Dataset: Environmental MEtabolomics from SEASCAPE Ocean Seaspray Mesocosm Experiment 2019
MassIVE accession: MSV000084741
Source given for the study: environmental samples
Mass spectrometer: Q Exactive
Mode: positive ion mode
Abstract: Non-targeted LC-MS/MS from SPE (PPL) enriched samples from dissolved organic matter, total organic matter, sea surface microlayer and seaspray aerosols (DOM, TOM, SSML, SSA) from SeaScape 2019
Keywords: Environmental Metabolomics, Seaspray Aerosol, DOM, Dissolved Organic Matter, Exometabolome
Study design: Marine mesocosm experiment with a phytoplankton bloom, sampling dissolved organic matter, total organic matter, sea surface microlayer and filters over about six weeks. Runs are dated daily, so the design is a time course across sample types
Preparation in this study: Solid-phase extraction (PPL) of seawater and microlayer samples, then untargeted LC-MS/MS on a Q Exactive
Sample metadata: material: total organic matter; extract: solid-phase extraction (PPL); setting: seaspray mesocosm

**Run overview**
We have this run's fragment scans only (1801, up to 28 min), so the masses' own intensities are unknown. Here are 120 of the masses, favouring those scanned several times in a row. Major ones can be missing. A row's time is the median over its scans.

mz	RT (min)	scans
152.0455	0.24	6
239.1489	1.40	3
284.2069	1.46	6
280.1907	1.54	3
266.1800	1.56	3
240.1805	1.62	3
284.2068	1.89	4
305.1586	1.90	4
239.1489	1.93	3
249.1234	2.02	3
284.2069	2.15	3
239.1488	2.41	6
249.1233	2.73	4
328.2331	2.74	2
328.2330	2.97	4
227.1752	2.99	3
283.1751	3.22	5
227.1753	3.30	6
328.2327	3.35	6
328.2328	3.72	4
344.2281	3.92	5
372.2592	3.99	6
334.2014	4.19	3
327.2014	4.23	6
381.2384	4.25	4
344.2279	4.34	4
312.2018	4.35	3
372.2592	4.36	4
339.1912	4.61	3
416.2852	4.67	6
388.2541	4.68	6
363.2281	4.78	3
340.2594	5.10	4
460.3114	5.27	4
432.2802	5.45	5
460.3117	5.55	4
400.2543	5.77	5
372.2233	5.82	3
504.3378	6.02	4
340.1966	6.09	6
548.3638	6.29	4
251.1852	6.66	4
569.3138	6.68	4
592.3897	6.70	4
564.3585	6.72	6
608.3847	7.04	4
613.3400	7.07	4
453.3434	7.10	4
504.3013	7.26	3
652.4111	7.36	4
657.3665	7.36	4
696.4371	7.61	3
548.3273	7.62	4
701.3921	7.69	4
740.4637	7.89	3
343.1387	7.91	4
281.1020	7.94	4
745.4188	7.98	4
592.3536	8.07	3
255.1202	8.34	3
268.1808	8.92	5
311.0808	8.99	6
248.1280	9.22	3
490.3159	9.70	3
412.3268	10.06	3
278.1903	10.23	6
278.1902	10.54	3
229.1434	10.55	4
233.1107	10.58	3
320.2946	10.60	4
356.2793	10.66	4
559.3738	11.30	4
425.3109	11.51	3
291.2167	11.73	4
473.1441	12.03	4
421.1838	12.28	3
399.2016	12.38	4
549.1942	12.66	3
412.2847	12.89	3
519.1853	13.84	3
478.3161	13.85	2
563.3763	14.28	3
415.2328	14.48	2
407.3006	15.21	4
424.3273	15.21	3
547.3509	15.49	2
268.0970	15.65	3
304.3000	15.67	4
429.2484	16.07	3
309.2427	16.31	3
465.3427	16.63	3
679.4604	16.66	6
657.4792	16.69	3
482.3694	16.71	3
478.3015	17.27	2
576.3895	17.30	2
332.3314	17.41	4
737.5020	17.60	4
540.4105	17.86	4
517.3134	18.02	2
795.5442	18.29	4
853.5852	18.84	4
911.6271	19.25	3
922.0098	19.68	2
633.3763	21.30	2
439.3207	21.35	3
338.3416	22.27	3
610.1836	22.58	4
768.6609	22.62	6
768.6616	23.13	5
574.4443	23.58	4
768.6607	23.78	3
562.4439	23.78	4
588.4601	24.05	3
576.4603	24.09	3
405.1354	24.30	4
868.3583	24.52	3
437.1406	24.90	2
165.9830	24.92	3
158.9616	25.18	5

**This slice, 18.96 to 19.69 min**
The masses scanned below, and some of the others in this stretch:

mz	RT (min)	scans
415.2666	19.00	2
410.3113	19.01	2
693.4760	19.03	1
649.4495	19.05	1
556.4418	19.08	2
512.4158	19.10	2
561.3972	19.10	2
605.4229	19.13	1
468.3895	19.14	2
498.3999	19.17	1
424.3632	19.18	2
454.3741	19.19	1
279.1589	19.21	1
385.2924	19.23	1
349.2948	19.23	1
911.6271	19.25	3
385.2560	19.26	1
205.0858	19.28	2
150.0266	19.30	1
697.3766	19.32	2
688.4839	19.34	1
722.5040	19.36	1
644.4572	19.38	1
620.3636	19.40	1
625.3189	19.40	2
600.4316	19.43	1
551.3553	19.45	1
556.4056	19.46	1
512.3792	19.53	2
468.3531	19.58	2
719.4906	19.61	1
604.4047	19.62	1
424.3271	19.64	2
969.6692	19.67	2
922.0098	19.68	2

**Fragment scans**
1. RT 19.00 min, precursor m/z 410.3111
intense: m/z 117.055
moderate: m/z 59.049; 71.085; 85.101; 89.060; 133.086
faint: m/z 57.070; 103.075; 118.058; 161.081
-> Ion C20H44NO7+, likely [M+NH4]+ of C20H40O7; structure open. Estimated probability 0.95. Likely class: Carboxylic acids and derivatives.
Peaks: 133.086 = C6H13O3+ | 117.055 = C5H9O3+ | 103.075 = C5H11O2+ | 89.060 = C4H9O2+ | 85.101 = C6H13+ | 71.085 = C5H11+ | 59.049 = C3H7O+
Possible structures for C20H40O7 [M+NH4]+ (probability): CCCCCCCCCOCCOCCOCCOCCOCC(=O)OC (in silico): 0.21 | none of these: 0.79

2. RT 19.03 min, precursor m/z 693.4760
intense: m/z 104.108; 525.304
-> Ion formula C34H70NaO12+; adduct and structure open. Another ion of the same compound would help confirm this.

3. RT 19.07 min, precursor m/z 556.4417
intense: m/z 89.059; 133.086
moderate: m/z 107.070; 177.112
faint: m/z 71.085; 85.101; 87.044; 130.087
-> [M+NH4]+ of C28H58O9; probably Octaethylene glycol monododecyl ether, CCCCCCCCCCCCOCCOCCOCCOCCOCCOCCOCCOCCO or a near isomer. Estimated probability 0.71. Likely class: Organooxygen compounds.
Peaks: 177.112 = C8H17O4+ | 133.086 = C6H13O3+ | 107.070 = C4H11O3+ | 89.059 = C4H9O2+ | 87.044 = C4H7O2+

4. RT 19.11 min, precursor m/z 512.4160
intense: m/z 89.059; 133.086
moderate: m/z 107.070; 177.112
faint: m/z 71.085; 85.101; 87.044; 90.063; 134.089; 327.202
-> Ion C26H58NO8+, likely [M+NH4]+ of C26H54O8; structure open. Estimated probability 0.93. Likely class: Organooxygen compounds.
Peaks: 177.112 = C8H17O4+ | 133.086 = C6H13O3+ | 107.070 = C4H11O3+ | 89.059 = C4H9O2+
Possible structures for C26H54O8 [M+NH4]+ (probability): Dodecylheptaglycol, CCCCCCCCCCCCOCCOCCOCCOCCOCCOCCOCCO: 0.32 | CCCCCCCCCCC(C)OCCOCCOCCOCCOCCOCCOCCO (in silico): 0.04 | none of these: 0.64

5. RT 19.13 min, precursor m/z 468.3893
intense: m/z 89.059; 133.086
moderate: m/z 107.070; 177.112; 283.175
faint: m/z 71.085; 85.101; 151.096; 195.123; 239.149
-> Ion C24H54NO7+, likely [M+NH4]+ of C24H50O7; structure open. Estimated probability 0.83. Likely class: Organooxygen compounds.
Peaks: 283.175 = C12H27O7+ | 107.070 = C4H11O3+
Possible structures for C24H50O7 [M+NH4]+ (probability): Hexaethylene glycol monododecyl ether, CCCCCCCCCCCCOCCOCCOCCOCCOCCOCCO: 0.38 | CCCCCCCCCCC(C)OCCOCCOCCOCCOCCOCCO (in silico): 0.05 | none of these: 0.57

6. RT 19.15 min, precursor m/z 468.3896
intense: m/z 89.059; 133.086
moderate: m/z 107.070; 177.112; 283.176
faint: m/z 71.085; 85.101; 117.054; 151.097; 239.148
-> Ion C24H54NO7+, likely [M+NH4]+ of C24H50O7; structure open. Estimated probability 0.83. Likely class: Organooxygen compounds.
Peaks: 283.176 = C12H27O7+ | 239.148 = C10H23O6+ | 107.070 = C4H11O3+ | 71.085 = C5H11+
Possible structures for C24H50O7 [M+NH4]+ (probability): Hexaethylene glycol monododecyl ether, CCCCCCCCCCCCOCCOCCOCCOCCOCCOCCO: 0.38 | CCCCCCCCCCC(C)OCCOCCOCCOCCOCCOCCO (in silico): 0.05 | none of these: 0.57

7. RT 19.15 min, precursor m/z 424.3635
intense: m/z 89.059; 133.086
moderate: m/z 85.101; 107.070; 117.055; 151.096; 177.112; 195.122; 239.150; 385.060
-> [M+NH4]+ of C22H46O6; a weak lead is Laureth-5, CCCCCCCCCCCCOCCOCCOCCOCCOCCO or something close to it. Estimated probability 0.66. Likely class: Organooxygen compounds.
Peaks: 195.122 = C8H19O5+ | 151.096 = C6H15O4+ | 117.055 = C5H9O3+ | 107.070 = C4H11O3+ | 85.101 = C6H13+

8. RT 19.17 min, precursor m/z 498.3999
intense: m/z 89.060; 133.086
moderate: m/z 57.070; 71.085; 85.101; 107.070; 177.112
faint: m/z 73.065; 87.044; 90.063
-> [M+NH4]+ of C25H52O8; a weak lead is CCCCCCCCCCCOCCOCCOCCOCCOCCOCCOCCO or something close to it. Estimated probability 0.68. Likely class: Organooxygen compounds.
Peaks: 177.112 = C8H17O4+ | 133.086 = C6H13O3+ | 107.070 = C4H11O3+ | 89.060 = C4H9O2+ | 87.044 = C4H7O2+ | 85.101 = C6H13+ | 73.065 = C4H9O+ | 71.085 = C5H11+ | 57.070 = C4H9+

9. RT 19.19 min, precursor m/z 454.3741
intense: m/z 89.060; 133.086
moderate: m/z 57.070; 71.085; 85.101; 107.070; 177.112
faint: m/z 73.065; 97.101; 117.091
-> [M+NH4]+ of C23H48O7; a weak lead is CCCCCCCCCCCOCCOCCOCCOCCOCCOCCO or something close to it. Estimated probability 0.66. Likely class: Organooxygen compounds.
Peaks: 177.112 = C8H17O4+ | 133.086 = C6H13O3+ | 107.070 = C4H11O3+ | 89.060 = C4H9O2+ | 85.101 = C6H13+ | 71.085 = C5H11+ | 57.070 = C4H9+

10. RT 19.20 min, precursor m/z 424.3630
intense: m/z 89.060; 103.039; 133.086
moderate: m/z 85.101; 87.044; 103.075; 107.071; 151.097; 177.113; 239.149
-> [M+NH4]+ of C22H46O6; a weak lead is Laureth-5, CCCCCCCCCCCCOCCOCCOCCOCCOCCO or something close to it. Estimated probability 0.61. Likely class: Organooxygen compounds.
Peaks: 239.149 = C10H23O6+ | 151.097 = C6H15O4+ | 107.071 = C4H11O3+ | 103.075 = C5H11O2+ | 103.039 = C4H7O3+ | 87.044 = C4H7O2+ | 85.101 = C6H13+

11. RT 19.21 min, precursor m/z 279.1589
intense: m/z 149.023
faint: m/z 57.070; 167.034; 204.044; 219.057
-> Ion C16H23O4+, likely [M+H]+ of C16H22O4; structure open. Estimated probability 0.99. Likely class: Benzene and substituted derivatives.
Peaks: 149.023 = C8H5O3+

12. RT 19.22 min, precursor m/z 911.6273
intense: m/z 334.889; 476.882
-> Best ion formula, uncertain: C45H92NaO16+. Another ion of the same compound would help confirm this.

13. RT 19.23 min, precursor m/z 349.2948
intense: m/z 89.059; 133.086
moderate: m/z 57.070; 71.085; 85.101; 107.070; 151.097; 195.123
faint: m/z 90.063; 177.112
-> Ion C19H41O5+, likely [M+H]+ of C19H40O5; structure open. Estimated probability 0.98. Likely class: Organooxygen compounds.
Peaks: 195.123 = C8H19O5+ | 151.097 = C6H15O4+ | 107.070 = C4H11O3+ | 85.101 = C6H13+ | 71.085 = C5H11+ | 57.070 = C4H9+

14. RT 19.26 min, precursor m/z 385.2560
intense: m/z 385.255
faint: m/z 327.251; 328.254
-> [M+Na]+ of C19H38O6; a weak lead is 2-[2-[2-(2-undecoxyethoxy)ethoxy]ethoxy]acetic acid, CCCCCCCCCCCOCCOCCOCCOCC(=O)O or something close to it. Estimated probability 0.53.
Peaks: 385.255 = C19H38NaO6+ (precursor) | 327.251 = C17H36NaO4+ loss of C2H2O2

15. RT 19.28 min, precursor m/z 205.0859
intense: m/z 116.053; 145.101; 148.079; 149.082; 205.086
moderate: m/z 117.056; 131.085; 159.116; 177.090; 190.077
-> Best ion formula, uncertain: C12H13O3+. A better scan would help confirm this.

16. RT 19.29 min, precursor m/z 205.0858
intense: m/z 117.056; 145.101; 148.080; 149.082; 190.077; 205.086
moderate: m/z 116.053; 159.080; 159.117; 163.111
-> Best ion formula, uncertain: C12H13O3+.

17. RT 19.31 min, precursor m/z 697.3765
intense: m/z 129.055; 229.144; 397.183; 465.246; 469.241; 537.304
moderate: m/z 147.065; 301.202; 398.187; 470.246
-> Best ion formula, uncertain: C34H58NaO13+. Estimated probability 0.59.
Peaks: 469.241 = C22H38NaO9+ | 465.246 = C23H38NaO8+ | 397.183 = C18H30NaO8+ | 301.202 = C16H29O5+ | 229.144 = C12H21O4+ | 147.065 = C6H11O4+ | 129.055 = C6H9O3+

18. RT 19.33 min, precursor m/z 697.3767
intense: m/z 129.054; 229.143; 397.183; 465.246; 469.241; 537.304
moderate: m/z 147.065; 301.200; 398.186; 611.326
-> Best ion formula, uncertain: C34H58NaO13+. Estimated probability 0.59.
Peaks: 469.241 = C22H38NaO9+ | 465.246 = C23H38NaO8+ | 397.183 = C18H30NaO8+ | 301.200 = C16H29O5+ | 229.143 = C12H21O4+ | 147.065 = C6H11O4+ | 129.054 = C6H9O3+

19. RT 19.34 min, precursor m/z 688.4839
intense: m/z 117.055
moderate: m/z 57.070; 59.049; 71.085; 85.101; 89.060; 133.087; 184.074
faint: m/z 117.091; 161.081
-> Best ion formula, uncertain: C33H70NO13+. Estimated probability 0.81. Likely class: Carboxylic acids and derivatives.
Peaks: 133.087 = C6H13O3+ | 117.091 = C6H13O2+ | 117.055 = C5H9O3+ | 89.060 = C4H9O2+ | 85.101 = C6H13+ | 71.085 = C5H11+ | 59.049 = C3H7O+ | 57.070 = C4H9+
Possible structures for C33H66O13 [M+NH4]+ (probability): CCCCCCCCCCOCCOCCOCCOCCOCCOCCOCCOCCOCCOCCOCCC(=O)O: 0.07 | CCCCCCCCCCOCCOCCOCCOCCOCCOCCOCCOCCOCCOCCOCC(=O)OC: 0.07 | none of these: 0.86

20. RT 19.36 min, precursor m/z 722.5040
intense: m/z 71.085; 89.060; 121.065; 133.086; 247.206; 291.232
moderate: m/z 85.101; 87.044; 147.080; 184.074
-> [M+NH4]+ of C37H68O12; a weak lead is CCCCCCCCCc1ccc(OCCOCCOCCOCCOCCOCCOCCOCCOCCOCCOCCO)cc1 or something close to it. Estimated probability 0.52. Likely class: Phenol ethers.
Peaks: 291.232 = C19H31O2+ | 247.206 = C17H27O+ | 147.080 = C10H11O+ | 133.086 = C6H13O3+ | 121.065 = C8H9O+ | 89.060 = C4H9O2+ | 87.044 = C4H7O2+ | 85.101 = C6H13+ | 71.085 = C5H11+
Possible structures for C37H68O12 [M+NH4]+ (probability): CCCCCCCCCc1ccc(OCCOCCOCCOCCOCCOCCOCCOCCOCCOCCOCCO)cc1: 0.37 | CCCCCCC(C)(C)c1ccc(OCCOCCOCCOCCOCCOCCOCCOCCOCCOCCOCCO)cc1: 0.11 | CCC(C)CCC(CC)c1ccc(OCCOCCOCCOCCOCCOCCOCCOCCOCCOCCOCCO)cc1: 0.06 | none of these: 0.46

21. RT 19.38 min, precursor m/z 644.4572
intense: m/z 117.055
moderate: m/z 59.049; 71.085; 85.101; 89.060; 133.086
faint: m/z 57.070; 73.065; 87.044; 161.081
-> Ion C31H66NO12+, likely [M+NH4]+ of C31H62O12; structure open. Estimated probability 0.98. Likely class: Carboxylic acids and derivatives.
Peaks: 161.081 = C7H13O4+ | 133.086 = C6H13O3+ | 117.055 = C5H9O3+ | 89.060 = C4H9O2+ | 85.101 = C6H13+ | 71.085 = C5H11+ | 59.049 = C3H7O+ | 57.070 = C4H9+
Possible structures for C31H62O12 [M+NH4]+ (probability): CCCCCCCCCCOCCOCCOCCOCCOCCOCCOCCOCCOCCOCC(=O)OC: 0.50 | none of these: 0.50

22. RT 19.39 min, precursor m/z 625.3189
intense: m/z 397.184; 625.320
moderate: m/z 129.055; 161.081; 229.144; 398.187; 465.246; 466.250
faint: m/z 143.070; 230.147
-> Ion C30H50NaO12+, likely [M+Na]+ of C30H50O12; structure open. Estimated probability 0.98.
Peaks: 625.320 = C30H50NaO12+ (precursor) | 465.246 = C23H38NaO8+ | 397.184 = C18H30NaO8+ | 229.144 = C12H21O4+ | 161.081 = C7H13O4+ | 143.070 = C7H11O3+ | 129.055 = C6H9O3+

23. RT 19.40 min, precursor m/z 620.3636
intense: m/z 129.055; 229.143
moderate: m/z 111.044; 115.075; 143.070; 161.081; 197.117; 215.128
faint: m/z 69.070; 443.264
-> Comes out with scan 22, and together they fit one molecule, C30H50O12, as [M+Na]+ there and [M+NH4]+ here. That would make the ion C30H54NO12+.
Peaks: 443.264 = C23H39O8+ | 229.143 = C12H21O4+ | 215.128 = C11H19O4+ | 197.117 = C11H17O3+ | 161.081 = C7H13O4+ | 143.070 = C7H11O3+ | 129.055 = C6H9O3+ | 115.075 = C6H11O2+ | 111.044 = C6H7O2+ | 69.070 = C5H9+

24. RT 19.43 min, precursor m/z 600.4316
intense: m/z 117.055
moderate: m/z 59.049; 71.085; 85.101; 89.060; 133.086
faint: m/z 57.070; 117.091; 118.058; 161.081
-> [M+NH4]+ of C29H58O11; a weak lead is CCCCCCCCCCOCCOCCOCCOCCOCCOCCOCCOCCOCC(=O)OC or something close to it. Estimated probability 0.63. Likely class: Carboxylic acids and derivatives.
Peaks: 161.081 = C7H13O4+ | 133.086 = C6H13O3+ | 117.055 = C5H9O3+ | 89.060 = C4H9O2+ | 85.101 = C6H13+ | 71.085 = C5H11+ | 59.049 = C3H7O+

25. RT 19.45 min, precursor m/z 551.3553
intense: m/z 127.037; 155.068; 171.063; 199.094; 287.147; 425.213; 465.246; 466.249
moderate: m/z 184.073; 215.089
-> Ion C29H52NaO8+, likely [M+Na]+ of C29H52O8; structure open. Estimated probability 0.92. Likely class: Benzene and substituted derivatives.
Peaks: 465.246 = C23H38NaO8+ loss of C6H14 | 425.213 = C20H34NaO8+ | 287.147 = C12H24NaO6+ | 215.089 = C8H16NaO5+ | 199.094 = C8H16NaO4+ | 171.063 = C6H12NaO4+ | 155.068 = C6H12NaO3+ | 127.037 = C4H8NaO3+

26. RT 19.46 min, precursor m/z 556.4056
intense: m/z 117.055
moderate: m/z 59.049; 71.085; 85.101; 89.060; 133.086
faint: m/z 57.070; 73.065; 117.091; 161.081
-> [M+NH4]+ of C27H54O10; a weak lead is CCCCCCCCCCOCCOCCOCCOCCOCCOCCOCCOCC(=O)OC or something close to it. Estimated probability 0.59. Likely class: Carboxylic acids and derivatives.
Peaks: 161.081 = C7H13O4+ | 133.086 = C6H13O3+ | 117.055 = C5H9O3+ | 89.060 = C4H9O2+ | 85.101 = C6H13+ | 71.085 = C5H11+ | 59.049 = C3H7O+

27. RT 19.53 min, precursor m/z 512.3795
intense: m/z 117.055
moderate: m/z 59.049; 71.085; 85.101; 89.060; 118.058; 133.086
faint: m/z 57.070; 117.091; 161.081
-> [M+NH4]+ of C25H50O9; probably CCCCCCCCCCOCCOCCOCCOCCOCCOCCOCC(=O)OC or a near isomer. Estimated probability 0.73. Likely class: Carboxylic acids and derivatives.
Peaks: 161.081 = C7H13O4+ | 133.086 = C6H13O3+ | 117.055 = C5H9O3+ | 89.060 = C4H9O2+ | 85.101 = C6H13+ | 71.085 = C5H11+ | 59.049 = C3H7O+

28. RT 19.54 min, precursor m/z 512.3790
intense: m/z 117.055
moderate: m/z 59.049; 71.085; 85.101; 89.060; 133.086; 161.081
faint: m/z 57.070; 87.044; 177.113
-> [M+NH4]+ of C25H50O9; probably CCCCCCCCCCOCCOCCOCCOCCOCCOCCOCC(=O)OC or a near isomer. Estimated probability 0.73. Likely class: Carboxylic acids and derivatives.
Peaks: 161.081 = C7H13O4+ | 133.086 = C6H13O3+ | 117.055 = C5H9O3+ | 89.060 = C4H9O2+ | 85.101 = C6H13+ | 71.085 = C5H11+ | 59.049 = C3H7O+

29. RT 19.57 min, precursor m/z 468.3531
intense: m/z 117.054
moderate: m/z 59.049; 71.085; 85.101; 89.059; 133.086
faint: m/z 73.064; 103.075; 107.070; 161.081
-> [M+NH4]+ of C23H46O8; probably CCCCCCCCCCOCCOCCOCCOCCOCCOCC(=O)OC or a near isomer. Estimated probability 0.74. Likely class: Carboxylic acids and derivatives.
Peaks: 133.086 = C6H13O3+ | 117.054 = C5H9O3+ | 89.059 = C4H9O2+ | 85.101 = C6H13+ | 71.085 = C5H11+ | 59.049 = C3H7O+

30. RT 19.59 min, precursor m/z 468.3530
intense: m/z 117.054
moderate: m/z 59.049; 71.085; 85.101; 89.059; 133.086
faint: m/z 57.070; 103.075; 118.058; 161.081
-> [M+NH4]+ of C23H46O8; probably CCCCCCCCCCOCCOCCOCCOCCOCCOCC(=O)OC or a near isomer. Estimated probability 0.74. Likely class: Carboxylic acids and derivatives.
Peaks: 133.086 = C6H13O3+ | 117.054 = C5H9O3+ | 89.059 = C4H9O2+ | 85.101 = C6H13+ | 71.085 = C5H11+ | 59.049 = C3H7O+

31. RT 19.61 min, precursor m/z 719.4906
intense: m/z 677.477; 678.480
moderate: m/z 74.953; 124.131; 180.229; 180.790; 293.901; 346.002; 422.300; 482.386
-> Best ion formula, uncertain: C36H72NaO12+. Another ion of the same compound would help confirm this.

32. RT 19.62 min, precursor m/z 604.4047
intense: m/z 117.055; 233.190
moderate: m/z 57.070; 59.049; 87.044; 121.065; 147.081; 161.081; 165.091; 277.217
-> Ion C31H58NO10+, likely [M+NH4]+ of C31H54O10; structure open. Estimated probability 1.00. Likely class: Benzene and substituted derivatives.
Peaks: 277.217 = C18H29O2+ | 233.190 = C16H25O+ | 165.091 = C10H13O2+ | 161.081 = C7H13O4+ | 147.081 = C10H11O+ | 121.065 = C8H9O+ | 117.055 = C5H9O3+ | 87.044 = C4H7O2+ | 59.049 = C3H7O+ | 57.070 = C4H9+
Possible structures for C31H54O10 [M+NH4]+ (probability): COC(=O)COCCOCCOCCOCCOCCOCCOCCOc1ccc(C(C)(C)CC(C)(C)C)cc1 (in silico): 0.17 | CCCCCCCCc1ccc(OCCOCCOCCOCCOCCOCCOCCOCC(=O)OC)cc1: 0.10 | none of these: 0.73

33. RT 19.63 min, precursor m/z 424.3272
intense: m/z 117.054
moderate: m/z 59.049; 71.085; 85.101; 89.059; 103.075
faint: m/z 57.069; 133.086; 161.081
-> [M+NH4]+ of C21H42O7; probably CCCCCCCCCCOCCOCCOCCOCCOCC(=O)OC or a near isomer. Estimated probability 0.70. Likely class: Carboxylic acids and derivatives.
Peaks: 133.086 = C6H13O3+ | 117.054 = C5H9O3+ | 103.075 = C5H11O2+ | 89.059 = C4H9O2+ | 85.101 = C6H13+ | 71.085 = C5H11+ | 59.049 = C3H7O+

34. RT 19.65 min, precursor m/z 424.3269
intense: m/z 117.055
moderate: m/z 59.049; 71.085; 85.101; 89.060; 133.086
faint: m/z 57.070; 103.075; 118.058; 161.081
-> [M+NH4]+ of C21H42O7; probably CCCCCCCCCCOCCOCCOCCOCCOCC(=O)OC or a near isomer. Estimated probability 0.70. Likely class: Carboxylic acids and derivatives.
Peaks: 133.086 = C6H13O3+ | 117.055 = C5H9O3+ | 103.075 = C5H11O2+ | 89.060 = C4H9O2+ | 85.101 = C6H13+ | 71.085 = C5H11+ | 59.049 = C3H7O+

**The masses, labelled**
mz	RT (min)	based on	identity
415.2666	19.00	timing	probably [M+Na]+ of the molecule that gives 410.3113 (C20H40O7)
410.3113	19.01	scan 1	probably C20H40O7 [M+NH4]+
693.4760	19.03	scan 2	probably C34H70NaO12+
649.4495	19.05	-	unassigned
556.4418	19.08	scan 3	likely Octaethylene glycol monododecyl ether or an isomer, C28H58O9 [M+NH4]+, usually a lab contaminant
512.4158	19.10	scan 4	probably C26H54O8 [M+NH4]+
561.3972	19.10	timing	probably [M+Na]+ of the molecule that gives 556.4418 (likely Octaethylene glycol monododecyl ether or an isomer), usually a lab contaminant
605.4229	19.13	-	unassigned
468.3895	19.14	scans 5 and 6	probably C24H50O7 [M+NH4]+
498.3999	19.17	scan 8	tentatively CCCCCCCCCCCOCCOCCOCCOCCOCCOCCOCCO or an isomer, C25H52O8 [M+NH4]+, usually a lab contaminant
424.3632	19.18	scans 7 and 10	tentatively Laureth-5 or an isomer, C22H46O6 [M+NH4]+, usually a lab contaminant
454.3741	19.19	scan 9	tentatively CCCCCCCCCCCOCCOCCOCCOCCOCCOCCO or an isomer, C23H48O7 [M+NH4]+, usually a lab contaminant
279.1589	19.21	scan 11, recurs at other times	probably C16H22O4 [M+H]+ (perhaps background, or a peak's tail)
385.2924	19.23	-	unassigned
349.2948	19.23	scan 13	probably C19H40O5 [M+H]+
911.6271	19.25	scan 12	tentatively C45H92NaO16+
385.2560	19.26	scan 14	tentatively 2-[2-[2-(2-undecoxyethoxy)ethoxy]ethoxy]acetic acid or an isomer, C19H38O6 [M+Na]+, usually a lab contaminant
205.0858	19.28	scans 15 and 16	tentatively C12H13O3+
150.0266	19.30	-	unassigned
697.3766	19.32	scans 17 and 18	tentatively C34H58NaO13+
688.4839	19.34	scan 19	tentatively C33H70NO13+, in a PEG-type series, so probably a contaminant
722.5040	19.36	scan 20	tentatively CCCCCCCCCc1ccc(OCCOCCOCCOCCOCCOCCOCCOCCOCCOCCOCCO)cc1 or an isomer, C37H68O12 [M+NH4]+, usually a lab contaminant
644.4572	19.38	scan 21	probably C31H62O12 [M+NH4]+, in a PEG-type series, so probably a contaminant
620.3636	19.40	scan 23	probably C30H50O12 [M+NH4]+
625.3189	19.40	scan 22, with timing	probably [M+Na]+ of the molecule that gives 620.3636 (C30H50O12)
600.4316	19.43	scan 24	tentatively CCCCCCCCCCOCCOCCOCCOCCOCCOCCOCCOCCOCC(=O)OC or an isomer, C29H58O11 [M+NH4]+, usually a lab contaminant
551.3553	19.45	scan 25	probably C29H52O8 [M+Na]+
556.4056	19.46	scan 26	tentatively CCCCCCCCCCOCCOCCOCCOCCOCCOCCOCCOCC(=O)OC or an isomer, C27H54O10 [M+NH4]+, usually a lab contaminant
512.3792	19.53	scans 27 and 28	likely CCCCCCCCCCOCCOCCOCCOCCOCCOCCOCC(=O)OC or an isomer, C25H50O9 [M+NH4]+, usually a lab contaminant
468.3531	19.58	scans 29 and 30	likely CCCCCCCCCCOCCOCCOCCOCCOCCOCC(=O)OC or an isomer, C23H46O8 [M+NH4]+, usually a lab contaminant
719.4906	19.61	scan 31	tentatively C36H72NaO12+
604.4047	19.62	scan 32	probably C31H54O10 [M+NH4]+
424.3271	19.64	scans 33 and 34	likely CCCCCCCCCCOCCOCCOCCOCCOCC(=O)OC or an isomer, C21H42O7 [M+NH4]+, usually a lab contaminant
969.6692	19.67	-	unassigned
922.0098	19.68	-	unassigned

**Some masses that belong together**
- At 19.01 min, 2 masses probably come from one molecule, C20H40O7: 410.3113 [M+NH4]+ and 415.2666 [M+Na]+.
- At 19.08 min, 2 masses probably come from one molecule, likely Octaethylene glycol monododecyl ether or an isomer (C28H58O9), usually a lab contaminant: 556.4418 [M+NH4]+ and 561.3972 [M+Na]+.
- At 19.40 min, 2 masses probably come from one molecule, C30H50O12: 620.3636 [M+NH4]+ and 625.3189 [M+Na]+.